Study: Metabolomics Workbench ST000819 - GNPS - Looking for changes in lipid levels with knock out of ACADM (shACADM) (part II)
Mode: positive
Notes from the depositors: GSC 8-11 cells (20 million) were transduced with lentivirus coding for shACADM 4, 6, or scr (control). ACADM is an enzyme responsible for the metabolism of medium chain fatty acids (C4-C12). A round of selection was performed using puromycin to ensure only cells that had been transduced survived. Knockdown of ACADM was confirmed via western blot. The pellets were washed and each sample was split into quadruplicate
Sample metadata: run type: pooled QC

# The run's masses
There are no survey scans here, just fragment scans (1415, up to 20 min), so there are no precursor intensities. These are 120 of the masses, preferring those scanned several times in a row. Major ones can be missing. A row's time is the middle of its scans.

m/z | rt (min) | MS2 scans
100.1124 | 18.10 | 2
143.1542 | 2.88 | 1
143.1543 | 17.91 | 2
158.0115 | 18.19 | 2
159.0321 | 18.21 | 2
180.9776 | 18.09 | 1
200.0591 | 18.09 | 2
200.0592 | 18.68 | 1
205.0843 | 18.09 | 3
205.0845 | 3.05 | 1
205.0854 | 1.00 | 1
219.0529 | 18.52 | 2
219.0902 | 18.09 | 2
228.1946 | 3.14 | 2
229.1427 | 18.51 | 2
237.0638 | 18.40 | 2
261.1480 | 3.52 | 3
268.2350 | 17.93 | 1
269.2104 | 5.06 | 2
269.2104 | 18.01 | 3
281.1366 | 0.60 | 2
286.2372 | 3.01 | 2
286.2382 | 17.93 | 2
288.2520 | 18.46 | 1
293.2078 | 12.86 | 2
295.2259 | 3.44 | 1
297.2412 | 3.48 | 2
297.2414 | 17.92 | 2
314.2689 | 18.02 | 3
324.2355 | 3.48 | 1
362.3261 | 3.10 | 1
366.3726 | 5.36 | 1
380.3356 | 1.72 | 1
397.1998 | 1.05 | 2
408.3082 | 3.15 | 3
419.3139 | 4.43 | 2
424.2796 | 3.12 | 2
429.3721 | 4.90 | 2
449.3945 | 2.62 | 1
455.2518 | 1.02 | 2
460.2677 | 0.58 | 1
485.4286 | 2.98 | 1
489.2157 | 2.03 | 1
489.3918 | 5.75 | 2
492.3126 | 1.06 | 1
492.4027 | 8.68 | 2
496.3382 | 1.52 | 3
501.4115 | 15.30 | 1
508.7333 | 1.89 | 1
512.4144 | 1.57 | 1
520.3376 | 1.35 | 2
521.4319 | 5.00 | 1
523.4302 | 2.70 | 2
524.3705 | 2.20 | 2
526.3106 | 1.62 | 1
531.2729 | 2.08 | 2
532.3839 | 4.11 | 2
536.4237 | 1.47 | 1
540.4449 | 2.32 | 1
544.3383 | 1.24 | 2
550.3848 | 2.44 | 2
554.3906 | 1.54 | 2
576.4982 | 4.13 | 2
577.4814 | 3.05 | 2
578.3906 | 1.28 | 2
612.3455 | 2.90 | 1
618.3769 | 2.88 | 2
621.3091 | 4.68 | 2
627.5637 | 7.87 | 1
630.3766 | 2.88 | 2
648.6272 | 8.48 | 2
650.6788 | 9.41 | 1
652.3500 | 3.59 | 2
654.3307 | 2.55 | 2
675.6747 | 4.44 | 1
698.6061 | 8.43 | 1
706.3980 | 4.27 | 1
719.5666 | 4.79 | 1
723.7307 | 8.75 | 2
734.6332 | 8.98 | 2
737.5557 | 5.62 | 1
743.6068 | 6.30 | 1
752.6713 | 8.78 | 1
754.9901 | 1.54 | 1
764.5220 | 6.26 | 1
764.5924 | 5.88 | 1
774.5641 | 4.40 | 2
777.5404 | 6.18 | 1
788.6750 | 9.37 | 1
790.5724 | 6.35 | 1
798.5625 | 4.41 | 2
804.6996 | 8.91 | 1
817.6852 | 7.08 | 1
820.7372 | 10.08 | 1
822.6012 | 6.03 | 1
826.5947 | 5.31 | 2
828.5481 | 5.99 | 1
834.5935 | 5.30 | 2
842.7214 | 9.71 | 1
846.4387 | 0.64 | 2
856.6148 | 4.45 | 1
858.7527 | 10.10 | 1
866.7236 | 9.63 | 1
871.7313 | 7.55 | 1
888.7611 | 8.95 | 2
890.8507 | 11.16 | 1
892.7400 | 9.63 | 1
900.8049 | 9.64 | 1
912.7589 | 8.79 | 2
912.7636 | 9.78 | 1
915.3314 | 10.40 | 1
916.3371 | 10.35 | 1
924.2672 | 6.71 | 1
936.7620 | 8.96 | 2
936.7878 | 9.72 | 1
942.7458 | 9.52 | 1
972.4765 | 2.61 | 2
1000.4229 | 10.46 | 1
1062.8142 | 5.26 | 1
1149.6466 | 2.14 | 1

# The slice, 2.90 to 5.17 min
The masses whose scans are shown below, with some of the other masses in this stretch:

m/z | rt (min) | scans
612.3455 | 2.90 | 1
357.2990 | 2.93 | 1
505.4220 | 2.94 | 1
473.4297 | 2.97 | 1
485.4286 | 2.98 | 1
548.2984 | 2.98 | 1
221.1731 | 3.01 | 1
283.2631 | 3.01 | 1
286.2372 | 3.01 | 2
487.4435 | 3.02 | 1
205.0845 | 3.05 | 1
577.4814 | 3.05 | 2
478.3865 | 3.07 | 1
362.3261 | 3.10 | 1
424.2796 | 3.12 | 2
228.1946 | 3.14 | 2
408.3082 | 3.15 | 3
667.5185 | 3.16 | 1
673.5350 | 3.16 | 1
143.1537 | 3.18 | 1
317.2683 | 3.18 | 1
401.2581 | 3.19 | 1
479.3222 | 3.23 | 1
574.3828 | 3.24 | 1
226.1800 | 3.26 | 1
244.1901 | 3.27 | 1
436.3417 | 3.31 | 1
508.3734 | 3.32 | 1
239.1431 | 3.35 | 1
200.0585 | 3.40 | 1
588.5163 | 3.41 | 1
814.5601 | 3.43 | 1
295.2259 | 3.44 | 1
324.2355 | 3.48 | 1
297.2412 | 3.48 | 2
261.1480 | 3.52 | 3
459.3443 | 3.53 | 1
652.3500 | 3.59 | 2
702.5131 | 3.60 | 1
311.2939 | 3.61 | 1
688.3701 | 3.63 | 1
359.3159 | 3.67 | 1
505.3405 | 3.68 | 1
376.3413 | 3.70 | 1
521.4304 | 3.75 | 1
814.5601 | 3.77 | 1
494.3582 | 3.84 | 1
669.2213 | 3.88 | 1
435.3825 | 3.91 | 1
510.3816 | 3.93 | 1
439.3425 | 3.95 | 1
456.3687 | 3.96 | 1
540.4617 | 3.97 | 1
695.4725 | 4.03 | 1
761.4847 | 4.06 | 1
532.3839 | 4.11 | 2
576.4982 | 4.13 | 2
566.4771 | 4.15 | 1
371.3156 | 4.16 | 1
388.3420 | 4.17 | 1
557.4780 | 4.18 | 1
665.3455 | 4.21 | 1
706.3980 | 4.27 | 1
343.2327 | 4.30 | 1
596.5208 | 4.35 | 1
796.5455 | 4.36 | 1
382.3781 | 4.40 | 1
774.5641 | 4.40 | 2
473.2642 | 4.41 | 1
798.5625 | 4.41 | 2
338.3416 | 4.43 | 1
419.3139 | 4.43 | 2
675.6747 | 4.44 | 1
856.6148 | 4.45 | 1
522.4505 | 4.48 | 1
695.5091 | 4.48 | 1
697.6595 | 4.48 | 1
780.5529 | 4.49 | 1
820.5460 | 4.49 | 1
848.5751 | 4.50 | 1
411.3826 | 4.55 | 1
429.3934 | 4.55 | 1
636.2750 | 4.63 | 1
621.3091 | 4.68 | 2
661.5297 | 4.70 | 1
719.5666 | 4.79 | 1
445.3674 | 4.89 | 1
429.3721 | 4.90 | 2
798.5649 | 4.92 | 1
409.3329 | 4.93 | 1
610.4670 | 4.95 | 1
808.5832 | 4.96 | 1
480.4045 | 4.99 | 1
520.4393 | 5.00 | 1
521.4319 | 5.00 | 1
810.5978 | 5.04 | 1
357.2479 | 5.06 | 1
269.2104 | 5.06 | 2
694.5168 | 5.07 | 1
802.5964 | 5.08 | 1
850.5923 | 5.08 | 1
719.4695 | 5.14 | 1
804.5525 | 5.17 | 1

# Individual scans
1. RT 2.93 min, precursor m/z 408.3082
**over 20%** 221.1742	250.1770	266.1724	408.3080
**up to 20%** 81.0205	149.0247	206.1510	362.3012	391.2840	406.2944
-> Precursor loses NH3 to 391.2840. Tentative formulas, best first: C22H43NNaO4+, score 0.09. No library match.

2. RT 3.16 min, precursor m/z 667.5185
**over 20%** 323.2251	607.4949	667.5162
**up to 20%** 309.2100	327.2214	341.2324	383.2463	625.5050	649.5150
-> Tentative formulas, best first: C36H77O6P2+, score 0.26. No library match.

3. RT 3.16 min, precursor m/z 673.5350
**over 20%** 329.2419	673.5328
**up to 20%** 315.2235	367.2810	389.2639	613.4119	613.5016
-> Tentative formulas, best first: C37H73N2O8+, score 0.22. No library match.

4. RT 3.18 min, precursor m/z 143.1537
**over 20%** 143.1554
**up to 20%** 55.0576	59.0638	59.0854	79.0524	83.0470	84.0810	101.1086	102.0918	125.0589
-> Tentative composition C8H19N2+. This spectrum alone may not be enough to confirm it.

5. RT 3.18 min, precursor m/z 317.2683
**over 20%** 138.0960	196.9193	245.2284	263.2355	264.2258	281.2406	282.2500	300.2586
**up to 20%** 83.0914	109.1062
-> Tentative composition C18H37O4+. A better scan would help confirm this.

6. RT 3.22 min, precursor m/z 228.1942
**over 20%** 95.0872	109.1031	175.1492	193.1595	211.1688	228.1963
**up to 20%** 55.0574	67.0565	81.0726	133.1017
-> The ion is C13H26NO2+.

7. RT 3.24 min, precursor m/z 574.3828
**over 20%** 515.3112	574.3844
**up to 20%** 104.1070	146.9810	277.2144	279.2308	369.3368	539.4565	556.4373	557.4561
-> Likely formula C28H58NO7P ([M+Na]+, ion C28H58NNaO7P+). Class: Glycerophospholipids.
Peaks: m/z 104.1070 C5H14NO+ | m/z 277.2144 C16H30NaO2+ | m/z 369.3368 C23H45O3+ | m/z 515.3112 C25H49NaO7P+ loss of C3H9N | m/z 574.3844 C28H58NNaO7P+ (precursor)

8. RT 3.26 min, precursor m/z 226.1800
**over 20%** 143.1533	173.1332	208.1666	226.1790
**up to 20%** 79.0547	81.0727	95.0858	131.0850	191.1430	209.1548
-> The ion is C13H24NO2+.

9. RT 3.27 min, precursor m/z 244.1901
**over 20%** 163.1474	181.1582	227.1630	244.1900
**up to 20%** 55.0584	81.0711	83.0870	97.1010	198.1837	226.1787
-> The ion is C13H26NO3+. Class: Fatty Acyls.
Possible structures for C13H25NO3 [M+H]+ (probability): 13-amino-13-oxotridecanoic acid, NC(=O)CCCCCCCCCCCC(=O)O (in silico), p=11% | not listed, p=89%
Peaks: m/z 97.1010 C7H13+ | m/z 163.1474 C12H19+ | m/z 181.1582 C12H21O+ loss of CH5NO2 | m/z 227.1630 C13H23O3+ loss of NH3 | m/z 244.1900 C13H26NO3+ (precursor)

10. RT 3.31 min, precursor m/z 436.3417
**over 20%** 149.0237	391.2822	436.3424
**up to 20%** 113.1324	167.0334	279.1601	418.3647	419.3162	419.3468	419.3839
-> Likely formula C26H42O4 ([M+NH4]+, ion C26H46NO4+). Class: Benzene and substituted derivatives.
Peaks: m/z 113.1324 C8H17+ | m/z 149.0237 C8H5O3+ | m/z 167.0334 C8H7O4+ | m/z 279.1601 C16H23O4+ | m/z 391.2822 C24H39O4+ loss of C2H7N | m/z 419.3162 C26H43O4+ loss of NH3 | m/z 436.3424 C26H46NO4+ (precursor)

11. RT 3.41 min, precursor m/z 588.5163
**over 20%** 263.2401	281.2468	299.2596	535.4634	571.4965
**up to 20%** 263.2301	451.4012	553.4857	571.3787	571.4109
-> Tentative formulas, best first: C34H70NO6+, score 0.37. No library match.

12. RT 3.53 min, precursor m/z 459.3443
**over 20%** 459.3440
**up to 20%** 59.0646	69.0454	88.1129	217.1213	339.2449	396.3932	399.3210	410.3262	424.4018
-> Small ions: 88.1129 C5H14N+, 69.0454 C3H5N2+. Formula: undetermined. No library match.

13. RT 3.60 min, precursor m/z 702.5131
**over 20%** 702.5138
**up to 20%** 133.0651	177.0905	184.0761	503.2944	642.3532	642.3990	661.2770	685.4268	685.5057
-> Tentative formulas, best first: C38H72NO10+, score 0.32. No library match.

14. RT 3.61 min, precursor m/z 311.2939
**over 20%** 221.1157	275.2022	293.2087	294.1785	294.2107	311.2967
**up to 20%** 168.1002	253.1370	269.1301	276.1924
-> Tentative composition C20H39O2+.

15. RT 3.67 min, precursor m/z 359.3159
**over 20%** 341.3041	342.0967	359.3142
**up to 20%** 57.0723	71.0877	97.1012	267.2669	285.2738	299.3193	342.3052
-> Tentatively the lipid MG 18:0 (C21H42O4, [M+H]+). A better scan would help confirm this.
Peaks: m/z 97.1012 C7H13+ | m/z 267.2669 C18H35O+ loss of C3H8O3 | m/z 341.3041 C21H41O3+ loss of H2O | m/z 359.3142 C21H43O4+ (precursor)

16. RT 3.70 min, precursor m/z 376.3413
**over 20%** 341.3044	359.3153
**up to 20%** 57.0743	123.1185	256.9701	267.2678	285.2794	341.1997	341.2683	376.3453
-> Elutes with scan 15, and together they fit one molecule, C21H42O4, as [M+H]+ there and [M+NH4]+ here. The ion is then C21H46NO4+.
Peaks: m/z 267.2678 C18H35O+ | m/z 285.2794 C18H37O2+ loss of C3H9NO2 | m/z 341.3044 C21H41O3+ loss of H2O + NH3 | m/z 359.3153 C21H43O4+ loss of NH3 | m/z 376.3453 C21H46NO4+ (precursor)

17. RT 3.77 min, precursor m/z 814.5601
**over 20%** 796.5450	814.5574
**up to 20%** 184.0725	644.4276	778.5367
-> Tentative composition C44H81NO10P+. Class: Glycerophospholipids.
Peaks: m/z 184.0725 C5H15NO4P+ | m/z 778.5367 C44H77NO8P+ loss of 2 H2O | m/z 796.5450 C44H79NO9P+ loss of H2O | m/z 814.5574 C44H81NO10P+ (precursor)

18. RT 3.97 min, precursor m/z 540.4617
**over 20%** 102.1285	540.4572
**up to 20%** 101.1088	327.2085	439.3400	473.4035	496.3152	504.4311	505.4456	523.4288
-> Small ions: 102.1285 C6H16N+. Tentative formulas, best first: C32H62NO5+, score 0.49. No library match.

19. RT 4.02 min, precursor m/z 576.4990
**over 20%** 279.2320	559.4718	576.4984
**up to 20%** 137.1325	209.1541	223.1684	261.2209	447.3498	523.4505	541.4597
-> Likely formula C36H62O4 ([M+NH4]+, ion C36H66NO4+). Class: Fatty Acyls.
Peaks: m/z 279.2320 C18H31O2+ | m/z 447.3498 C28H47O4+ | m/z 523.4505 C36H59O2+ loss of 2 H2O + NH3 | m/z 541.4597 C36H61O3+ loss of H2O + NH3 | m/z 559.4718 C36H63O4+ loss of NH3 | m/z 576.4984 C36H66NO4+ (precursor)

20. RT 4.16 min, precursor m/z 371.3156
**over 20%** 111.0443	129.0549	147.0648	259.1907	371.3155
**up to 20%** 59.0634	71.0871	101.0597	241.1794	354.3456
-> Level 2: Di(2-ethylhexyl) adipate | C22H42O4 | [M+H]+ | CCCCC(CC)COC(=O)CCCCC(=O)OCC(CC)CCCC. Compound class: Lipids and lipid-like molecules / Fatty Acyls.
Peaks: m/z 101.0597 C5H9O2+ | m/z 111.0443 C6H7O2+ | m/z 129.0549 C6H9O3+ | m/z 147.0648 C6H11O4+ | m/z 241.1794 C14H25O3+ from *C(=O)CCCCC(=O)OCC(CC)CCCC | m/z 259.1907 C14H27O4+ from *OC(=O)CCCCC(=O)OCC(CC)CCCC | m/z 371.3155 C22H43O4+ (precursor)

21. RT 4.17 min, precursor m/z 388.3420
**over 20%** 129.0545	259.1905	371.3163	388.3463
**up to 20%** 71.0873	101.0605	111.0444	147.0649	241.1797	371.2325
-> Comes out with scan 20, and together they fit one molecule, C22H42O4, as [M+H]+ there and [M+NH4]+ here. So this ion is probably C22H46NO4+.
Peaks: m/z 101.0605 C5H9O2+ | m/z 111.0444 C6H7O2+ | m/z 129.0545 C6H9O3+ | m/z 147.0649 C6H11O4+ | m/z 259.1905 C14H27O4+ | m/z 371.3163 C22H43O4+ loss of NH3 | m/z 388.3463 C22H46NO4+ (precursor)

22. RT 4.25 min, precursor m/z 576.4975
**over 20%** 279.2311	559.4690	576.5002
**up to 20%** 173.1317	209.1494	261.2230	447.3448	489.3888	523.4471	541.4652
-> Likely formula C36H62O4 ([M+NH4]+, ion C36H66NO4+).

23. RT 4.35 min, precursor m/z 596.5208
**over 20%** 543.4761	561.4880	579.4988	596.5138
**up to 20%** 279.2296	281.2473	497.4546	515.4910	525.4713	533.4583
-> Tentative composition C36H70NO5+.
Peaks: m/z 281.2473 C18H33O2+ | m/z 497.4546 C31H61O4+ loss of C5H9NO | m/z 533.4583 C34H61O4+ | m/z 543.4761 C36H63O3+ loss of 2 H2O + NH3 | m/z 561.4880 C36H65O4+ loss of H2O + NH3 | m/z 579.4988 C36H67O5+ loss of NH3

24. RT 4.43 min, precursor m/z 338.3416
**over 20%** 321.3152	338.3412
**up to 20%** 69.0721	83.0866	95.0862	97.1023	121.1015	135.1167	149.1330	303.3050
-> The ion is C22H44NO+. Class: Fatty Acyls.
Peaks: m/z 95.0862 C7H11+ | m/z 121.1015 C9H13+ | m/z 135.1167 C10H15+ | m/z 149.1330 C11H17+ | m/z 303.3050 C22H39+ loss of H2O + NH3 | m/z 321.3152 C22H41O+ loss of NH3 | m/z 338.3412 C22H44NO+ (precursor)

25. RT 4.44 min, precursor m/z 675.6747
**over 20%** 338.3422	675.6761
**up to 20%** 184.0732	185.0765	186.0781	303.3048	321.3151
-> The ion is C44H87N2O2+. Class: Fatty Acyls.
Peaks: m/z 303.3048 C22H39+ | m/z 321.3151 C22H41O+ | m/z 338.3422 C22H44NO+ | m/z 675.6761 C44H87N2O2+ (precursor)

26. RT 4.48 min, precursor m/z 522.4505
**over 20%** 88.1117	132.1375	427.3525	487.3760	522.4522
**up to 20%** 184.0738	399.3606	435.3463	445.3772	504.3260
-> Small ions: 132.1375 C7H18NO+, 88.1117 C5H14N+. Formula: undetermined. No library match.

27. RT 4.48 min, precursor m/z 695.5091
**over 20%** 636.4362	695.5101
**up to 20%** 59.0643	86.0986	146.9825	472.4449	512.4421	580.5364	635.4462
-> [M+Na]+ of SM 32:2;O2, C37H73N2O6P.
Peaks: m/z 512.4421 C32H59NNaO2+ | m/z 636.4362 C34H64NNaO6P+ loss of C3H9N | m/z 695.5101 C37H73N2NaO6P+ (precursor)

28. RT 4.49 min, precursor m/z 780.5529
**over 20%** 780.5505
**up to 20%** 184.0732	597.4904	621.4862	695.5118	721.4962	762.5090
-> Level 3: PC 36:5 | C44H78NO8P | [M+H]+.
Peaks: m/z 184.0732 C5H15NO4P+ | m/z 780.5505 C44H79NO8P+ (precursor)

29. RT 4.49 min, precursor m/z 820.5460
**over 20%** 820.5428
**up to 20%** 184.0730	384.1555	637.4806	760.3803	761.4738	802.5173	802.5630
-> Likely formula C44H80NO9P ([M+Na]+, ion C44H80NNaO9P+). Class: Glycerophospholipids.
Peaks: m/z 761.4738 C41H71NaO9P+ loss of C3H9N | m/z 820.5428 C44H80NNaO9P+ (precursor)

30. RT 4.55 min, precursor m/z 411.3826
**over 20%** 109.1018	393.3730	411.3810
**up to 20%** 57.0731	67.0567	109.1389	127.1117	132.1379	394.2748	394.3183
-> The ion is C26H51O3+. Another ion of the same compound would help confirm this.
Peaks: m/z 109.1018 C8H13+ | m/z 127.1117 C8H15O+ | m/z 393.3730 C26H49O2+ loss of H2O | m/z 411.3810 C26H51O3+ (precursor)

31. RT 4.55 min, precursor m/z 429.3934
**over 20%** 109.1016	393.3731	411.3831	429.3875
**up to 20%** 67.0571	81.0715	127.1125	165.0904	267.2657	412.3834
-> Likely formula C26H52O4 ([M+H]+, ion C26H53O4+). Class: Fatty Acyls.
Peaks: m/z 109.1016 C8H13+ | m/z 127.1125 C8H15O+ | m/z 393.3731 C26H49O2+ loss of 2 H2O | m/z 411.3831 C26H51O3+ loss of H2O

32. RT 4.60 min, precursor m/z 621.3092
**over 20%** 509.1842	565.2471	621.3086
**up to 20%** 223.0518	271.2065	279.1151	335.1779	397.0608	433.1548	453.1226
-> Likely formula C33H50O7P2 ([M+H]+, ion C33H51O7P2+). Class: Benzene and substituted derivatives.
Peaks: m/z 223.0518 C11H12O3P+ | m/z 271.2065 C19H27O+ | m/z 279.1151 C15H20O3P+ | m/z 397.0608 C17H19O7P2+ | m/z 433.1548 C19H31O7P2+ | m/z 453.1226 C21H27O7P2+ | m/z 509.1842 C25H35O7P2+ | m/z 565.2471 C29H43O7P2+ loss of C4H8 | m/z 621.3086 C33H51O7P2+ (precursor)

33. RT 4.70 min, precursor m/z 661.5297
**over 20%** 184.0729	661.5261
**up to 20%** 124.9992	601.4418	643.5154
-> Likely formula C36H73N2O6P ([M+H]+, ion C36H74N2O6P+). Class: Sphingolipids.
Peaks: m/z 184.0729 C5H15NO4P+ | m/z 661.5261 C36H74N2O6P+ (precursor)

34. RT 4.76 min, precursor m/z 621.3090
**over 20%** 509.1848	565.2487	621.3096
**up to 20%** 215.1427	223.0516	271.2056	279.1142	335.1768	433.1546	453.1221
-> Likely formula C33H50O7P2 ([M+H]+, ion C33H51O7P2+). Class: Benzene and substituted derivatives.
Peaks: m/z 215.1427 C15H19O+ | m/z 223.0516 C11H12O3P+ | m/z 271.2056 C19H27O+ | m/z 279.1142 C15H20O3P+ | m/z 433.1546 C19H31O7P2+ | m/z 453.1221 C21H27O7P2+ | m/z 509.1848 C25H35O7P2+ | m/z 565.2487 C29H43O7P2+ loss of C4H8 | m/z 621.3096 C33H51O7P2+ (precursor)

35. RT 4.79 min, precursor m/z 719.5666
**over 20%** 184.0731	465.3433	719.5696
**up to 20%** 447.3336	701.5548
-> Likely formula C39H79N2O7P ([M+H]+, ion C39H80N2O7P+).
Peaks: m/z 184.0731 C5H15NO4P+ | m/z 465.3433 C23H50N2O5P+ | m/z 719.5696 C39H80N2O7P+ (precursor)

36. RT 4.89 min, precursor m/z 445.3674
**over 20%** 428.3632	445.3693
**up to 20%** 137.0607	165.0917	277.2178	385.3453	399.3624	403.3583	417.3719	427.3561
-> The ion is C29H49O3+.
Peaks: m/z 137.0607 C8H9O2+ | m/z 165.0917 C10H13O2+ | m/z 277.2178 C18H29O2+ | m/z 385.3453 C27H45O+ loss of C2H4O2 | m/z 399.3624 C28H47O+ loss of CH2O2 | m/z 403.3583 C27H47O2+ loss of C2H2O | m/z 417.3719 C28H49O2+ loss of CO | m/z 427.3561 C29H47O2+ loss of H2O | m/z 428.3632 C29H48O2+• | m/z 445.3693 C29H49O3+ (precursor)

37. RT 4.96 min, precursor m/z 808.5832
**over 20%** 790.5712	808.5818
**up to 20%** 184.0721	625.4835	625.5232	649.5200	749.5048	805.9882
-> Likely formula C46H82NO8P ([M+H]+, ion C46H83NO8P+). Class: Glycerophospholipids.
Peaks: m/z 790.5712 C46H81NO7P+ loss of H2O | m/z 808.5818 C46H83NO8P+ (precursor)

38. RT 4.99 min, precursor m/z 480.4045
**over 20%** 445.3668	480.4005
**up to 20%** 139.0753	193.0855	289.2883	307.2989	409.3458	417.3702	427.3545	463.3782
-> Tentative composition C29H54NO4+.
Peaks: m/z 139.0753 C8H11O2+ | m/z 289.2883 C21H37+ | m/z 307.2989 C21H39O+ | m/z 445.3668 C29H49O3+ loss of H2O + NH3 | m/z 463.3782 C29H51O4+ loss of NH3 | m/z 480.4005 C29H54NO4+ (precursor)

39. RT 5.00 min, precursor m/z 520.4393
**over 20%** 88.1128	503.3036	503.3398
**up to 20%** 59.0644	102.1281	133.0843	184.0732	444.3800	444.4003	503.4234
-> Small ions: 102.1281 C6H16N+, 88.1128 C5H14N+. Formula: undetermined. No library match.

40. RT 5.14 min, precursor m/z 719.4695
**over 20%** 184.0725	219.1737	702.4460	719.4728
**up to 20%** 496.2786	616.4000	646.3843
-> Precursor loses NH3 to 702.4460. Tentative formulas, best first: C40H64N4NaO6+, score 0.10. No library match.

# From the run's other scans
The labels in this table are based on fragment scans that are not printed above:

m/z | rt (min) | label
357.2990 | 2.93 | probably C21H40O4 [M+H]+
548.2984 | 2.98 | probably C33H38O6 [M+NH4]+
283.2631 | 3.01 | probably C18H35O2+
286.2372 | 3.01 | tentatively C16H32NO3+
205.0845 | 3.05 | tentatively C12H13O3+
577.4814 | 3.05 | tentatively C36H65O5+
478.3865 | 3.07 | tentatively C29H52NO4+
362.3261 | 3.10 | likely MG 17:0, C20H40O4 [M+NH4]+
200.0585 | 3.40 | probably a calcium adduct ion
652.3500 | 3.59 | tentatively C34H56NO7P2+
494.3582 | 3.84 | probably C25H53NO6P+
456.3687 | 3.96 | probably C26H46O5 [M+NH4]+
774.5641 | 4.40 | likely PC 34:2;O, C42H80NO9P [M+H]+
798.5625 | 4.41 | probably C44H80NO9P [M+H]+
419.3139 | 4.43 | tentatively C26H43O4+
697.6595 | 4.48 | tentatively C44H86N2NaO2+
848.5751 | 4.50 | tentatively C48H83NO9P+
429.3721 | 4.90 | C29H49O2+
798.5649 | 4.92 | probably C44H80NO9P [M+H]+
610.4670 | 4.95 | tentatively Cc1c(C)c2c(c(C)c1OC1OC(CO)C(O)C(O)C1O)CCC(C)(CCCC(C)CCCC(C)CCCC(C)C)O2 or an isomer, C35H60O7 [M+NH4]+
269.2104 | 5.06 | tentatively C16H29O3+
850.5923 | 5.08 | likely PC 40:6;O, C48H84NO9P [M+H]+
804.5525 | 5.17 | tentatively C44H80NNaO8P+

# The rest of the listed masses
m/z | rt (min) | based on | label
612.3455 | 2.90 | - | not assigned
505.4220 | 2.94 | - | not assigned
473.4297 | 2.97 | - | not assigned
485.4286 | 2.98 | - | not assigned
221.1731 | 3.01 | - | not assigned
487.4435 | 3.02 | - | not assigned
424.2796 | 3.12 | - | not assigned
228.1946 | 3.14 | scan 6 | probably C13H26NO2+
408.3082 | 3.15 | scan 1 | not assigned
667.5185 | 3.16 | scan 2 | not assigned
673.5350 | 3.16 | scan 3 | not assigned
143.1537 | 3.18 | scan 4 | tentatively C8H19N2+
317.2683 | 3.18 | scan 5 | tentatively C18H37O4+
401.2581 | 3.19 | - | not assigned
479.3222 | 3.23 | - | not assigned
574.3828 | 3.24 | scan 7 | probably C28H58NO7P [M+Na]+
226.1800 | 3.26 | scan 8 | probably C13H24NO2+
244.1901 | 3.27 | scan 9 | C13H26NO3+
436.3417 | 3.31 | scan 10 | probably C26H42O4 [M+NH4]+
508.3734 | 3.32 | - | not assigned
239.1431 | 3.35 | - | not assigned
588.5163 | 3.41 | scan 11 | not assigned
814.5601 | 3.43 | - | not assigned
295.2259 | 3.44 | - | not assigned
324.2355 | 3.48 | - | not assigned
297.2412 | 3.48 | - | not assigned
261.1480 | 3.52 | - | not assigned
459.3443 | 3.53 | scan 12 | not assigned
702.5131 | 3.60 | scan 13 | not assigned
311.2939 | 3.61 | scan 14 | tentatively C20H39O2+
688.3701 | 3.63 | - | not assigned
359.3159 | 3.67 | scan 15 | tentatively MG 18:0, C21H42O4 [M+H]+
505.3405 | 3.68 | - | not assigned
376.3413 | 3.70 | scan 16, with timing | probably [M+NH4]+ of the molecule that gives 359.3159 (tentatively MG 18:0)
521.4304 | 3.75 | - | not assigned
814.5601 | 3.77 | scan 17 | tentatively C44H81NO10P+
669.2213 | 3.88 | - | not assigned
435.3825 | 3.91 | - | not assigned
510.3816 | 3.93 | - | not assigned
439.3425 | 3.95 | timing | probably [M+H]+ of the molecule that gives 456.3687 (C26H46O5)
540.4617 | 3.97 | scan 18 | not assigned
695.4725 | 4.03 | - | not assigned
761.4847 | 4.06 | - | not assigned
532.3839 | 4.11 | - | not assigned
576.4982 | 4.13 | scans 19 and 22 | probably C36H62O4 [M+NH4]+
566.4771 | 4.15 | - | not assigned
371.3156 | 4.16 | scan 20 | putatively Di(2-ethylhexyl) adipate, C22H42O4 [M+H]+, usually a lab contaminant
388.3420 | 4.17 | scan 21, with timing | probably [M+NH4]+ of the molecule that gives 371.3156 (putatively Di(2-ethylhexyl) adipate), usually a lab contaminant
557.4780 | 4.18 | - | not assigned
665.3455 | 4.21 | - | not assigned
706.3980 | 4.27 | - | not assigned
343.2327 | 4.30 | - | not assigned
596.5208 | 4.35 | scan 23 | tentatively C36H70NO5+
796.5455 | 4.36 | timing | probably [M+Na]+ of the molecule that gives 774.5641 (likely PC 34:2;O)
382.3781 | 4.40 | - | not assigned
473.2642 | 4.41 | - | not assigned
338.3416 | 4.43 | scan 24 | C22H44NO+
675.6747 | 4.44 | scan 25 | C44H87N2O2+
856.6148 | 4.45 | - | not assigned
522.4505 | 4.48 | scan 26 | not assigned
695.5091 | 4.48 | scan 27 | SM 32:2;O2, C37H73N2O6P [M+Na]+
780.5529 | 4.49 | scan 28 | PC 36:5, C44H78NO8P [M+H]+
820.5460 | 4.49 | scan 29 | probably C44H80NO9P [M+Na]+
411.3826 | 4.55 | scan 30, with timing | probably [M+H-H2O]+ of the molecule that gives 429.3934 (C26H52O4)
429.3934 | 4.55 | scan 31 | probably C26H52O4 [M+H]+
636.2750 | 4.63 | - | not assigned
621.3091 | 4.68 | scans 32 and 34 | probably C33H50O7P2 [M+H]+
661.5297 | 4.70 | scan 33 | probably C36H73N2O6P [M+H]+
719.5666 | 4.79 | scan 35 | probably C39H79N2O7P [M+H]+
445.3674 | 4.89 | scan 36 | C29H49O3+
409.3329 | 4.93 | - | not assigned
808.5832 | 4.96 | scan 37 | probably C46H82NO8P [M+H]+
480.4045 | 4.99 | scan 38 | tentatively C29H54NO4+
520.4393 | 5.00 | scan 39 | not assigned
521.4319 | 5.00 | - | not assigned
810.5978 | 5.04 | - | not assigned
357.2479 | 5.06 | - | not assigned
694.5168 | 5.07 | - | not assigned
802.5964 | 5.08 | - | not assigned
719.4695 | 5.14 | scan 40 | not assigned

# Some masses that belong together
- At 3.67 min, 2 masses probably come from one molecule, tentatively MG 18:0 (C21H42O4): 359.3159 [M+H]+ and 376.3413 [M+NH4]+.
- At 3.96 min, 2 masses probably come from one molecule, C26H46O5: 456.3687 [M+NH4]+ and 439.3425 [M+H]+.
- At 4.16 min, 2 masses probably come from one molecule, putatively Di(2-ethylhexyl) adipate (C22H42O4), usually a lab contaminant: 371.3156 [M+H]+ and 388.3420 [M+NH4]+.
- At 4.40 min, 2 masses probably come from one molecule, likely PC 34:2;O (C42H80NO9P): 774.5641 [M+H]+ and 796.5455 [M+Na]+.
- At 4.55 min, 2 masses probably come from one molecule, C26H52O4: 429.3934 [M+H]+ and 411.3826 [M+H-H2O]+.